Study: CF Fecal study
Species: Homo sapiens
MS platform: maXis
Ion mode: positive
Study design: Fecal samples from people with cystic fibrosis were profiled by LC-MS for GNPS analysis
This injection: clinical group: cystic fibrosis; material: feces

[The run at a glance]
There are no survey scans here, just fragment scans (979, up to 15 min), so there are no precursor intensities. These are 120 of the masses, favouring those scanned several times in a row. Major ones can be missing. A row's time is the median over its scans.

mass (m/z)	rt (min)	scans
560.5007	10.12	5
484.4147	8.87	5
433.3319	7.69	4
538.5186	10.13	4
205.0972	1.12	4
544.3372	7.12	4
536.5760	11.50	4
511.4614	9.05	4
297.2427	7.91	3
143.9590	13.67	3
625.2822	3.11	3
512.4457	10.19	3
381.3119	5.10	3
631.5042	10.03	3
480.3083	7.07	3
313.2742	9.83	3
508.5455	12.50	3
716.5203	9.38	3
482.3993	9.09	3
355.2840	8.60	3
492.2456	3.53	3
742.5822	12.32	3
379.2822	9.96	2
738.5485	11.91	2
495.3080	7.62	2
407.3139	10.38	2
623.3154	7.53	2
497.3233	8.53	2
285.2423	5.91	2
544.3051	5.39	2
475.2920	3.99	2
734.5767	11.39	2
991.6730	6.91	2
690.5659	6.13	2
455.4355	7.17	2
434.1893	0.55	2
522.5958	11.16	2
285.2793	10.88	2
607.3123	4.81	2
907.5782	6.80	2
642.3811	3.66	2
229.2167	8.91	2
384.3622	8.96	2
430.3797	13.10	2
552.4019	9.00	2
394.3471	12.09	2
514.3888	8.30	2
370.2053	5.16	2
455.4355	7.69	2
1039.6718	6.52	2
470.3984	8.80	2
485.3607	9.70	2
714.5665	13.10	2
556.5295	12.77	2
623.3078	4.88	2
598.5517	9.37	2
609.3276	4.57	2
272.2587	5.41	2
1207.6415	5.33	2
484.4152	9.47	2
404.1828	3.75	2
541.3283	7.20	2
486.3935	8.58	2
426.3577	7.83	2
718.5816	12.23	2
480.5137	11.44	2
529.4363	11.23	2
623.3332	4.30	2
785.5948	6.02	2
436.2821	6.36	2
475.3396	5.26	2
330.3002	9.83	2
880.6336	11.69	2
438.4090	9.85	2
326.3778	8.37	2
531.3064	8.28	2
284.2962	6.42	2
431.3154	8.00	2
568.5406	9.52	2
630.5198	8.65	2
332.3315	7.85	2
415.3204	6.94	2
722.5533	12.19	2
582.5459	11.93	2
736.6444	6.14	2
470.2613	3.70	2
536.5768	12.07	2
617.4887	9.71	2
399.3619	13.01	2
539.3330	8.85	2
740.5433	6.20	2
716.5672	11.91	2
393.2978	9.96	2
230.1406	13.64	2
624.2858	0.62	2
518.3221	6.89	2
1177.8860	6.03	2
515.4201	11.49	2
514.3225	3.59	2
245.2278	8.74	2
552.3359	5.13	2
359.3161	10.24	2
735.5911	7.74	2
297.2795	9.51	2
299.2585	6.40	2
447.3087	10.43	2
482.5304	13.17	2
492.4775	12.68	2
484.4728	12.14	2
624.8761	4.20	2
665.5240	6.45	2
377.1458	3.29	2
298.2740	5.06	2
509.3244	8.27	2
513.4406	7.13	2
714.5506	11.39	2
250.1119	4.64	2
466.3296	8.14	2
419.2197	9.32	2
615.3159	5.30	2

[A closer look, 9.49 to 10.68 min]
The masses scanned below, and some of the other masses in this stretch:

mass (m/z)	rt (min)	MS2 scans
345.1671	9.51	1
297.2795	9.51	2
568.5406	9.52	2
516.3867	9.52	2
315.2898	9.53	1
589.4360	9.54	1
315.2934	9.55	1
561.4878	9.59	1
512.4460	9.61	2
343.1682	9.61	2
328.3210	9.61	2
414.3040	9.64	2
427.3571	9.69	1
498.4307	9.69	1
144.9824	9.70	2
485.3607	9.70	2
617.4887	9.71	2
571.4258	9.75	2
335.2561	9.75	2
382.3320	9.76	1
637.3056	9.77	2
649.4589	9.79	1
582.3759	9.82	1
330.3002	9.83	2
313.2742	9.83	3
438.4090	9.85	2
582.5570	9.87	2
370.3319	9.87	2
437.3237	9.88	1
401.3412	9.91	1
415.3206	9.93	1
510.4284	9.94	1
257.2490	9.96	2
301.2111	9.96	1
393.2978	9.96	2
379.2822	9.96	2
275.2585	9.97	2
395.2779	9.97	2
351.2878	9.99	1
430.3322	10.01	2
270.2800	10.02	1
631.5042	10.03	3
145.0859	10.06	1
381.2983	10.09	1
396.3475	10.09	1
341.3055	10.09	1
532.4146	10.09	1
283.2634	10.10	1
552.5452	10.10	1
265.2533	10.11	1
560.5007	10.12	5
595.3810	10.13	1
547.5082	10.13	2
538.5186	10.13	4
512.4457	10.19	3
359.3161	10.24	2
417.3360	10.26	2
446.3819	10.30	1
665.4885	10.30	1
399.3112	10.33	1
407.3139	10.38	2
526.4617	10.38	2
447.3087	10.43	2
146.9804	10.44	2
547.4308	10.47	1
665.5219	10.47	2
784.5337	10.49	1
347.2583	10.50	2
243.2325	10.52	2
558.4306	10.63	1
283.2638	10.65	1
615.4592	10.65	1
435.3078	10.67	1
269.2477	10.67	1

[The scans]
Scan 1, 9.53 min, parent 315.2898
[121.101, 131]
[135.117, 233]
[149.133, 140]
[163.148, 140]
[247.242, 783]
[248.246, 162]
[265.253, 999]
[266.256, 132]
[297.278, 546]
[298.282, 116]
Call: C19H39O3+; most likely C19H38O3 as [M+H]+. No structure assigned. Class: Fatty Acyls.
Assigned peaks: 297.278: C19H37O2+ loss of H2O; 265.253: C18H33O+; 247.242: C18H31+; 163.148: C12H19+; 149.133: C11H17+; 135.117: C10H15+; 121.101: C9H13+
Possible structures for C19H38O3 [M+H]+ (probability): methyl 10-hydroxyoctadecanoate, CCCCCCCCC(O)CCCCCCCCC(=O)OC, p=15%; methyl 11-hydroxyoctadecanoate, CCCCCCCC(O)CCCCCCCCCC(=O)OC, p=11%; Methyl 12-hydroxyoctadecanoate, CCCCCCC(O)CCCCCCCCCCC(=O)OC, p=9%; methyl 13-hydroxyoctadecanoate, CCCCCC(O)CCCCCCCCCCCC(=O)OC, p=9%; methyl (9R)-9-hydroxyoctadecanoate, CCCCCCCCCC(O)CCCCCCCC(=O)OC, p=9%; none of these, p=47%

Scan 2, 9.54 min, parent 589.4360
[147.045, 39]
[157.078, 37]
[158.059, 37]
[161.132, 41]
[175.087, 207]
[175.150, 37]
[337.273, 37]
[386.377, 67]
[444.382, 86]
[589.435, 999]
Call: By mass alone: 161.132 C12H17+. Formula: undetermined. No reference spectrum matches.

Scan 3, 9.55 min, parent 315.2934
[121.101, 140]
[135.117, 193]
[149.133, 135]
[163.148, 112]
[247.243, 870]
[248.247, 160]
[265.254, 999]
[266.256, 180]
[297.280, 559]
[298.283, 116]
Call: Formula: undetermined. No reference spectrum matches.

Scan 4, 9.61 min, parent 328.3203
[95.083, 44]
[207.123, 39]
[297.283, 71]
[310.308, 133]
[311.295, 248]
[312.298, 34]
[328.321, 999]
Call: Composition C20H42NO2+; not identified further. A better scan would help confirm this.

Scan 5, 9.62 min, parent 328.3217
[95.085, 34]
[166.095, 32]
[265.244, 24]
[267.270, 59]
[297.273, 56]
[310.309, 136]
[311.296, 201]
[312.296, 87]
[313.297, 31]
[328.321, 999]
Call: C20H42NO2+; most likely C20H41NO2 as [M+H]+. No structure assigned. Class: Organonitrogen compounds.
Assigned peaks: 328.321: C20H42NO2+ (precursor); 311.296: C20H39O2+ loss of NH3; 310.309: C20H40NO+ loss of H2O; 267.270: C18H35O+ loss of C2H7NO; 95.085: C7H11+

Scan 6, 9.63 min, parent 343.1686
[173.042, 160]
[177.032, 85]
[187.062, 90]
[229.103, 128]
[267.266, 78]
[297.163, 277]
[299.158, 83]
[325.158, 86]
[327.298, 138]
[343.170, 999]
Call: Precursor loses H2O to 325.158, CH2O2 to 297.163. Formula: undetermined. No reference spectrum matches.

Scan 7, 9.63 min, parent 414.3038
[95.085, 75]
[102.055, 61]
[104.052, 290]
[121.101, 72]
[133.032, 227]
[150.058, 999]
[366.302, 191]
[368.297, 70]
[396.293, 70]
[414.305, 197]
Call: A weak lead: FA 18:1 amide of methionine, C23H43NO3S, [M+H]+.
Assigned peaks: 414.305: C23H44NO3S+ (precursor); 396.293: C23H42NO2S+ loss of H2O; 368.297: C22H42NOS+ loss of CH2O2; 366.302: C22H40NO3+ loss of CH4S; 150.058: C5H12NO2S+; 133.032: C5H9O2S+; 121.101: C9H13+; 104.052: C4H10NS+; 102.055: C4H8NO2+; 95.085: C7H11+

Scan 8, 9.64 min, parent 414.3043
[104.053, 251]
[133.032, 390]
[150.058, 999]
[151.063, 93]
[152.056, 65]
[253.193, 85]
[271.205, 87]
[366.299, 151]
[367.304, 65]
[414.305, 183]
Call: A weak lead: FA 18:1 amide of methionine, C23H43NO3S, [M+H]+.
Assigned peaks: 414.305: C23H44NO3S+ (precursor); 366.299: C22H40NO3+ loss of CH4S; 150.058: C5H12NO2S+; 133.032: C5H9O2S+; 104.053: C4H10NS+

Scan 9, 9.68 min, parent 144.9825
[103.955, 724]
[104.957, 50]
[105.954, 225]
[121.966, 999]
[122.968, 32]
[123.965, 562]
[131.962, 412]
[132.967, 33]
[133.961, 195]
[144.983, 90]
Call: Reads as inorganic or metal-containing ion.

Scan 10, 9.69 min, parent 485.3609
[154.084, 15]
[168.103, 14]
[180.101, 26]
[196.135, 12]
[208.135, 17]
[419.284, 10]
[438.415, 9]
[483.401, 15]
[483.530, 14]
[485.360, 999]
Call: Composition C29H50NaO4+; not identified further. Another ion of the same compound would help confirm this.

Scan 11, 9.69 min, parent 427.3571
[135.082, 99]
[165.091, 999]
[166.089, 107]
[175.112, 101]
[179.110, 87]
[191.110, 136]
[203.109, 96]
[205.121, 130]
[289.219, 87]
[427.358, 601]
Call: C29H47O2+; most likely C29H46O2 as [M+H]+. No structure assigned. A better scan would help confirm this.
Assigned peaks: 427.358: C29H47O2+ (precursor); 175.112: C12H15O+; 165.091: C10H13O2+
Possible structures for C29H46O2 [M+H]+ (probability): CC(C)=CCCC(C)=CCCC(C)CCCC1(C)CCc2c(C)c(O)c(C)c(C)c2O1, p=35%; C=CC(C(C)CCC=C(C)CCCC(C)C)C1(C)CCc2c(C)c(O)c(C)c(C)c2O1, p=9%; Cc1c(C)c2c(c(C)c1O)CCC(C)(CCCC(C)CC=CC(C)C=CCC(C)C)O2, p=8%; CC(C)=CCCC(C)CCCC(C)=CCCC1(C)CCc2c(C)c(O)c(C)c(C)c2O1 (in silico), p=3%; none of these, p=45%

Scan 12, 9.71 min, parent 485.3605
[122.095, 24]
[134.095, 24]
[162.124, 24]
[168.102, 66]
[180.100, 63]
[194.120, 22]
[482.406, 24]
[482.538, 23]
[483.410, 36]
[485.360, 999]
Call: Composition C29H50NaO4+; not identified further. Another ion of the same compound would help confirm this.

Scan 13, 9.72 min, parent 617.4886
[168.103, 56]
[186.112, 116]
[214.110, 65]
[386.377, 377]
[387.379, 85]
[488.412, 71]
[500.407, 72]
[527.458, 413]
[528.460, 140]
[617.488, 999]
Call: By mass alone: 168.103 C9H14NO2+. Formula: undetermined. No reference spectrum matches.

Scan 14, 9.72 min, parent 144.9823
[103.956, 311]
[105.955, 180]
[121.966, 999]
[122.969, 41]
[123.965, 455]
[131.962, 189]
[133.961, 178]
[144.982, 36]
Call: Reads as inorganic or metal-containing ion.

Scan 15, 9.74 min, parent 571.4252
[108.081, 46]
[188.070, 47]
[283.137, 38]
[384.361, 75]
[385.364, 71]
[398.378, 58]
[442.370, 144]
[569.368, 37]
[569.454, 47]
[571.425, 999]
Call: By mass alone: 108.081 C7H10N+. Formula: undetermined. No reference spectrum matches.

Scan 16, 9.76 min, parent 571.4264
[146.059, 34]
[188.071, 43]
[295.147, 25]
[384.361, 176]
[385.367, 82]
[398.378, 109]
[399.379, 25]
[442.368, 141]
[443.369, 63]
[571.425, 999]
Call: Formula: undetermined. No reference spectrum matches.

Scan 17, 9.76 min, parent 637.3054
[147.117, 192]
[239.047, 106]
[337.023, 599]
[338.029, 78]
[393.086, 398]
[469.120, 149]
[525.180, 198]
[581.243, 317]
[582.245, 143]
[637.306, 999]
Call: Tentative composition C33H51O8P2+.
Assigned peaks: 637.306: C33H51O8P2+ (precursor); 581.243: C29H43O8P2+ loss of C4H8; 525.180: C25H35O8P2+; 469.120: C21H27O8P2+; 393.086: C15H23O8P2+; 337.023: C11H15O8P2+; 239.047: C11H12O4P+; 147.117: C11H15+
Possible structures for C33H50O8P2 [M+H]+ (probability): CC(C)(C)c1ccc(OP2(=O)OCC3(CO2)COP(=O)(Oc2ccc(C(C)(C)C)cc2C(C)(C)C)OC3)c(C(C)(C)C)c1, p=47%; none of these, p=53%

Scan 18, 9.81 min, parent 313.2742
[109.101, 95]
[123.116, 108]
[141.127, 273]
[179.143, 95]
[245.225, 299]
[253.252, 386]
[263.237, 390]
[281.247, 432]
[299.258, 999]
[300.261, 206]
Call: C19H37O3+; most likely C19H36O3 as [M+H]+. No structure assigned. Class: Fatty Acyls.
Assigned peaks: 299.258: C18H35O3+ loss of CH2; 281.247: C18H33O2+ loss of CH4O; 263.237: C18H31O+; 253.252: C17H33O+ loss of C2H4O2; 245.225: C18H29+; 141.127: C9H17O+; 123.116: C9H15+; 109.101: C8H13+
Possible structures for C19H36O3 [M+H]+ (probability): Methyl 10-oxooctadecanoate, CCCCCCCCC(=O)CCCCCCCCC(=O)OC, p=44%; none of these, p=56%

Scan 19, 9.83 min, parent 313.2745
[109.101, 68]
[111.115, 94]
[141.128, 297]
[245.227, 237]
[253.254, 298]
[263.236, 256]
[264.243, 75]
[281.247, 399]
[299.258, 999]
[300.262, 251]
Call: C19H37O3+; most likely C19H36O3 as [M+H]+. No structure assigned. Class: Fatty Acyls.
Assigned peaks: 299.258: C18H35O3+ loss of CH2; 281.247: C18H33O2+ loss of CH4O; 263.236: C18H31O+; 253.254: C17H33O+ loss of C2H4O2; 245.227: C18H29+; 141.128: C9H17O+; 109.101: C8H13+
Possible structures for C19H36O3 [M+H]+ (probability): Methyl 10-oxooctadecanoate, CCCCCCCCC(=O)CCCCCCCCC(=O)OC, p=44%; none of these, p=56%

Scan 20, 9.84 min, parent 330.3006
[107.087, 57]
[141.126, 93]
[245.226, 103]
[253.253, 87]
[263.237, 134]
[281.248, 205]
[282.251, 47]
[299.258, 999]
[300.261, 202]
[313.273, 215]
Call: Elutes with scan 18, and the two masses fit one molecule, C19H36O3, as [M+H]+ there and [M+NH4]+ here. That would make the ion C19H40NO3+.
Assigned peaks: 313.273: C19H37O3+ loss of NH3; 299.258: C18H35O3+ loss of CH5N; 281.248: C18H33O2+; 263.237: C18H31O+; 253.253: C17H33O+ loss of C2H7NO2; 245.226: C18H29+; 141.126: C9H17O+
Possible structures for C19H36O3 [M+NH4]+ (probability): Methyl 10-oxooctadecanoate, CCCCCCCCC(=O)CCCCCCCCC(=O)OC, p=26%; Methyl 12-oxooctadecanoate, CCCCCCC(=O)CCCCCCCCCCC(=O)OC, p=5%; Methyl 9-oxooctadecanoate, CCCCCCCCCC(=O)CCCCCCCC(=O)OC, p=3%; none of these, p=66%

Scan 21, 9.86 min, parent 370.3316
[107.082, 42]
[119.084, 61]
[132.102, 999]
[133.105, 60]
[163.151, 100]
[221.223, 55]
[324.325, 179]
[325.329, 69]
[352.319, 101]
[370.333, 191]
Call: Composition C22H44NO3+; not identified further. A better scan would help confirm this.
Assigned peaks: 370.333: C22H44NO3+ (precursor); 352.319: C22H42NO2+ loss of H2O; 324.325: C21H42NO+ loss of CH2O2; 132.102: C6H14NO2+

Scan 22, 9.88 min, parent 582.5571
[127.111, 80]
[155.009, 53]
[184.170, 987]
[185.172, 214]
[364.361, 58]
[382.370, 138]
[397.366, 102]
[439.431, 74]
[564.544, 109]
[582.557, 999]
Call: Precursor loses H2O to 564.544. Formula candidates: C35H72N3O3+, score 0.10. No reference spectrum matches.

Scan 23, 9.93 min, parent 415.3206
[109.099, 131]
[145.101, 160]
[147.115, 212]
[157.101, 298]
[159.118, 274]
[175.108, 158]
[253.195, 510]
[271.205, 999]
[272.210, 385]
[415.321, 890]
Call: Likely diosgenin, CC1CCC2(OC1)OC1CC3C4CC=C5CC(O)CCC5(C)C4CCC3(C)C1C2C or a close isomer (C27H42O3, [M+H]+).
Assigned peaks: 415.321: C27H43O3+ (precursor); 271.205: C19H27O+; 253.195: C19H25+; 159.118: C12H15+; 157.101: C12H13+; 145.101: C11H13+
Possible structures for C27H42O3 [M+H]+ (probability): diosgenin, CC1CCC2(OC1)OC1CC3C4CC=C5CC(O)CCC5(C)C4CCC3(C)C1C2C, p=42%; CC1CCC2(OC1)OC1CC3C4CC(O)C5CC=CCC5(C)C4CCC3(C)C1C2C, p=7%; Pseudodiosgenin, CC1=C(CCC(C)CO)OC2CC3C4CC=C5CC(O)CCC5(C)C4CCC3(C)C12, p=4%; none of these, p=47%

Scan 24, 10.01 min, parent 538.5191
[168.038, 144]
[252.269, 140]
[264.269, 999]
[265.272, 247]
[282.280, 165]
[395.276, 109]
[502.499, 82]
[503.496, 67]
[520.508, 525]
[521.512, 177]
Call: Fragments are those of a ceramide. Mass fits Cer 18:1;O2/16:0, C34H67NO3, as [M+H]+. Double-bond positions are not determined.
Assigned peaks: 520.508: C34H66NO2+ loss of H2O; 502.499: C34H64NO+ loss of 2 H2O; 282.280: C18H36NO+; 264.269: C18H34N+; 252.269: C17H34N+

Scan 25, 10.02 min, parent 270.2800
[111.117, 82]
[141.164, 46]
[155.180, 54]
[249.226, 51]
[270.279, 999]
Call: Composition C17H36NO+; not identified further.
Assigned peaks: 270.279: C17H36NO+ (precursor); 155.180: C11H23+; 141.164: C10H21+; 111.117: C8H15+

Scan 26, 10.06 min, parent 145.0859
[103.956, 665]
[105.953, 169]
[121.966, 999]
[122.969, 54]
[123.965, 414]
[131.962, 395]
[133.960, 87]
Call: Tentative composition C7H13O3+. Much of the strong signal is not assigned to this ion.

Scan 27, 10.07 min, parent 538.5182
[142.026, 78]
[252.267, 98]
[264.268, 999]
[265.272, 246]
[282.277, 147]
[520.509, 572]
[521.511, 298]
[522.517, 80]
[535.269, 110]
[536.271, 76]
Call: [M+H]+ of Cer 18:1;O2/16:0, C34H67NO3 (rule-based lipid annotation).
Assigned peaks: 520.509: C34H66NO2+ loss of H2O; 282.277: C18H36NO+; 264.268: C18H34N+; 252.267: C17H34N+

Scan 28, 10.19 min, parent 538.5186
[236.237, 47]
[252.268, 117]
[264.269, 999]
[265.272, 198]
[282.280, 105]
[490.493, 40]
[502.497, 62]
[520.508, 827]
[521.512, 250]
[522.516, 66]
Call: The fragments point to ceramide: Cer 18:1;O2/16:0, C34H67NO3, [M+H]+.
Assigned peaks: 520.508: C34H66NO2+ loss of H2O; 502.497: C34H64NO+ loss of 2 H2O; 282.280: C18H36NO+; 264.269: C18H34N+; 252.268: C17H34N+; 236.237: C16H30N+

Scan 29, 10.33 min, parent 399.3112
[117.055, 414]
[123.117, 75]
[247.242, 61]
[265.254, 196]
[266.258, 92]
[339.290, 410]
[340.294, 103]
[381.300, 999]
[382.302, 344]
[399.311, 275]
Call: Tentative composition C23H43O5+.
Assigned peaks: 399.311: C23H43O5+ (precursor); 381.300: C23H41O4+ loss of H2O; 339.290: C21H39O3+ loss of C2H4O2; 265.254: C18H33O+; 247.242: C18H31+; 123.117: C9H15+; 117.055: C5H9O3+

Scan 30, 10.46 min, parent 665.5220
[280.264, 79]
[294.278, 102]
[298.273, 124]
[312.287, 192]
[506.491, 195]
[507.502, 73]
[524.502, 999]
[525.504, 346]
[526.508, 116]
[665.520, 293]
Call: C35H74N2O7P+; most likely C35H73N2O7P as [M+H]+. No structure assigned. Class: Organic phosphoric acids and derivatives.
Assigned peaks: 665.520: C35H74N2O7P+ (precursor); 524.502: C33H66NO3+; 506.491: C33H64NO2+; 298.273: C18H36NO2+; 294.278: C19H36NO+; 280.264: C18H34NO+

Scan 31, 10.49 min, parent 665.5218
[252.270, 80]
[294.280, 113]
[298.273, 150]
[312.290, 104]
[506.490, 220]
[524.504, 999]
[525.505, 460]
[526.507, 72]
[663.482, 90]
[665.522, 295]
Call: C35H74N2O7P+; most likely C35H73N2O7P as [M+H]+. No structure assigned. Class: Organic phosphoric acids and derivatives.
Assigned peaks: 665.522: C35H74N2O7P+ (precursor); 524.504: C33H66NO3+; 506.490: C33H64NO2+; 312.290: C19H38NO2+; 298.273: C18H36NO2+; 294.280: C19H36NO+; 252.270: C17H34N+

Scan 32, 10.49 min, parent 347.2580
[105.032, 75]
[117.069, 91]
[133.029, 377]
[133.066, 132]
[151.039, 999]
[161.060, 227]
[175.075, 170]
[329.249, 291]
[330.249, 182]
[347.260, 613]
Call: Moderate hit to Ginkgolic acid, CCCCCCC=CCCCCCCCc1cccc(O)c1C(=O)O; C22H34O3 as [M+H]+. The formula is firmer than the structure. Chain, branch and double-bond positions are not determined. Class: Benzenoids / Benzene and substituted derivatives.
Assigned peaks: 347.260: C22H35O3+ (precursor); 329.249: C22H33O2+ loss of H2O; 175.075: C11H11O2+; 161.060: C10H9O2+; 151.039: C8H7O3+; 133.029: C8H5O2+; 117.069: C9H9+

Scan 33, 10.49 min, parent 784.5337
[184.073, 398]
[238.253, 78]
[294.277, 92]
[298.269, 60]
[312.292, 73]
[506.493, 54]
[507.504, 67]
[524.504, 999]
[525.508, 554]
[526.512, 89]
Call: C39H79NO12P+; most likely C39H78NO12P as [M+H]+. No structure assigned. Class: Sphingolipids.
Assigned peaks: 524.504: C33H66NO3+; 506.493: C33H64NO2+; 294.277: C19H36NO+; 238.253: C16H32N+; 184.073: C5H15NO4P+

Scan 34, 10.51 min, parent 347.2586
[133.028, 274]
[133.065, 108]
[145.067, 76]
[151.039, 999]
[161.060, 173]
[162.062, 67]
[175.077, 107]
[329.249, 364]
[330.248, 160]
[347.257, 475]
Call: Tentatively Ginkgolic acid, CCCCCCC=CCCCCCCCc1cccc(O)c1C(=O)O or a related isomer (C22H34O3, [M+H]+). Class: Benzene and substituted derivatives.
Assigned peaks: 347.257: C22H35O3+ (precursor); 329.249: C22H33O2+ loss of H2O; 161.060: C10H9O2+; 151.039: C8H7O3+; 133.065: C9H9O+; 133.028: C8H5O2+

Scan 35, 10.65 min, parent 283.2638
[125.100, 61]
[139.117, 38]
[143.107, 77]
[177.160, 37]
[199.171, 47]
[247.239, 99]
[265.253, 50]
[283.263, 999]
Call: C18H35O2+; most likely C18H34O2 as [M+H]+. No structure assigned.

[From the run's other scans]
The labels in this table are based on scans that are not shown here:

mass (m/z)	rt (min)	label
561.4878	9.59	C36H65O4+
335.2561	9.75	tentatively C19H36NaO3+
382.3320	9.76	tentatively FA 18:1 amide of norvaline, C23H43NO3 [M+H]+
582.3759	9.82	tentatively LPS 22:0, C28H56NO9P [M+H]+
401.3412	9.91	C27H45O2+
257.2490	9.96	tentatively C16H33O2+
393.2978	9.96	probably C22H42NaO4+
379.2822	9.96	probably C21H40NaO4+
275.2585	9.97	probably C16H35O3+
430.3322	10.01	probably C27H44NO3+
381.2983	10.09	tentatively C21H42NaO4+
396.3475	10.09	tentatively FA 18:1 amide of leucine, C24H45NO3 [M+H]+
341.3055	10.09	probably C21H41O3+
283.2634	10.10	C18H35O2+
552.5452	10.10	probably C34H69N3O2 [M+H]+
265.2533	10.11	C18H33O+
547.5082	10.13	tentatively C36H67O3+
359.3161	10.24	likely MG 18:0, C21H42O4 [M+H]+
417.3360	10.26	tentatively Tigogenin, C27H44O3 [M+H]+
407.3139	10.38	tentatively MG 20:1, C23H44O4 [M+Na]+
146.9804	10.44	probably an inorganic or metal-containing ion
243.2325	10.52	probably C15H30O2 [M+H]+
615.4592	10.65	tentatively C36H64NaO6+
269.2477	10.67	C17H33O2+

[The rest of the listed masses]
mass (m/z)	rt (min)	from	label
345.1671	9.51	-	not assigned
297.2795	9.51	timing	probably [M+H-H2O]+ of the molecule that gives 315.2898 (C19H38O3)
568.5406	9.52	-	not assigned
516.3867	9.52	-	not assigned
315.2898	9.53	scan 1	probably C19H38O3 [M+H]+
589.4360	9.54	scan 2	not assigned
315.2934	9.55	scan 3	not assigned
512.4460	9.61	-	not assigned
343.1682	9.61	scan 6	not assigned
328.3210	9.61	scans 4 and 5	probably C20H41NO2 [M+H]+
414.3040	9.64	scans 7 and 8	tentatively FA 18:1 amide of methionine, C23H43NO3S [M+H]+
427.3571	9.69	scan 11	probably C29H46O2 [M+H]+
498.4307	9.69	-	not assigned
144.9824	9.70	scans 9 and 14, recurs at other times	probably an inorganic or metal-containing ion (perhaps background, or a peak's tail)
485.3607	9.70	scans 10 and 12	probably C29H50NaO4+
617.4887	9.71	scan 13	not assigned
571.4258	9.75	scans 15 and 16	not assigned
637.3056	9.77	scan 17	tentatively C33H51O8P2+
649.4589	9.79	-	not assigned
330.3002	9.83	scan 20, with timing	probably [M+NH4]+ of the molecule that gives 313.2742 (C19H36O3)
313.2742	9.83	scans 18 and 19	probably C19H36O3 [M+H]+
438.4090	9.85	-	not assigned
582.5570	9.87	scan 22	not assigned
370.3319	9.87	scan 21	probably C22H44NO3+
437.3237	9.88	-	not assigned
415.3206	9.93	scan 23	likely diosgenin or an isomer, C27H42O3 [M+H]+
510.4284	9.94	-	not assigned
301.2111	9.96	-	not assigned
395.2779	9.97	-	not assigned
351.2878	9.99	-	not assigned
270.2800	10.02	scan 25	C17H36NO+
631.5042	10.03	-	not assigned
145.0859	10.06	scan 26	tentatively C7H13O3+ (the spectrum may be mixed)
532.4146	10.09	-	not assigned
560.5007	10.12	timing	probably [M+Na]+ of the molecule that gives 538.5186 (Cer 18:1;O2/16:0)
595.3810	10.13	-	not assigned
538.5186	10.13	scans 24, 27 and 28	Cer 18:1;O2/16:0, C34H67NO3 [M+H]+
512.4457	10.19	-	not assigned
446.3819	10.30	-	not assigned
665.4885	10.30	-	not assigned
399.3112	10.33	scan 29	tentatively C23H43O5+
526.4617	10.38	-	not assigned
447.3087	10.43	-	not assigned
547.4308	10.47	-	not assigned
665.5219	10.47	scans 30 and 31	probably C35H73N2O7P [M+H]+
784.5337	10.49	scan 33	probably C39H78NO12P [M+H]+
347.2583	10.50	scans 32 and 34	tentatively Ginkgolic acid or an isomer, C22H34O3 [M+H]+
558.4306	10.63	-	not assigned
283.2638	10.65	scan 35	probably C18H34O2 [M+H]+
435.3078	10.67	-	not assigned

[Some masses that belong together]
- At 9.53 min, 2 masses probably come from one molecule, C19H38O3: 315.2898 [M+H]+ and 297.2795 [M+H-H2O]+.
- At 9.83 min, 2 masses probably come from one molecule, C19H36O3: 313.2742 [M+H]+ and 330.3002 [M+NH4]+.
- At 10.13 min, 2 masses probably come from one molecule, Cer 18:1;O2/16:0 (C34H67NO3): 538.5186 [M+H]+ and 560.5007 [M+Na]+.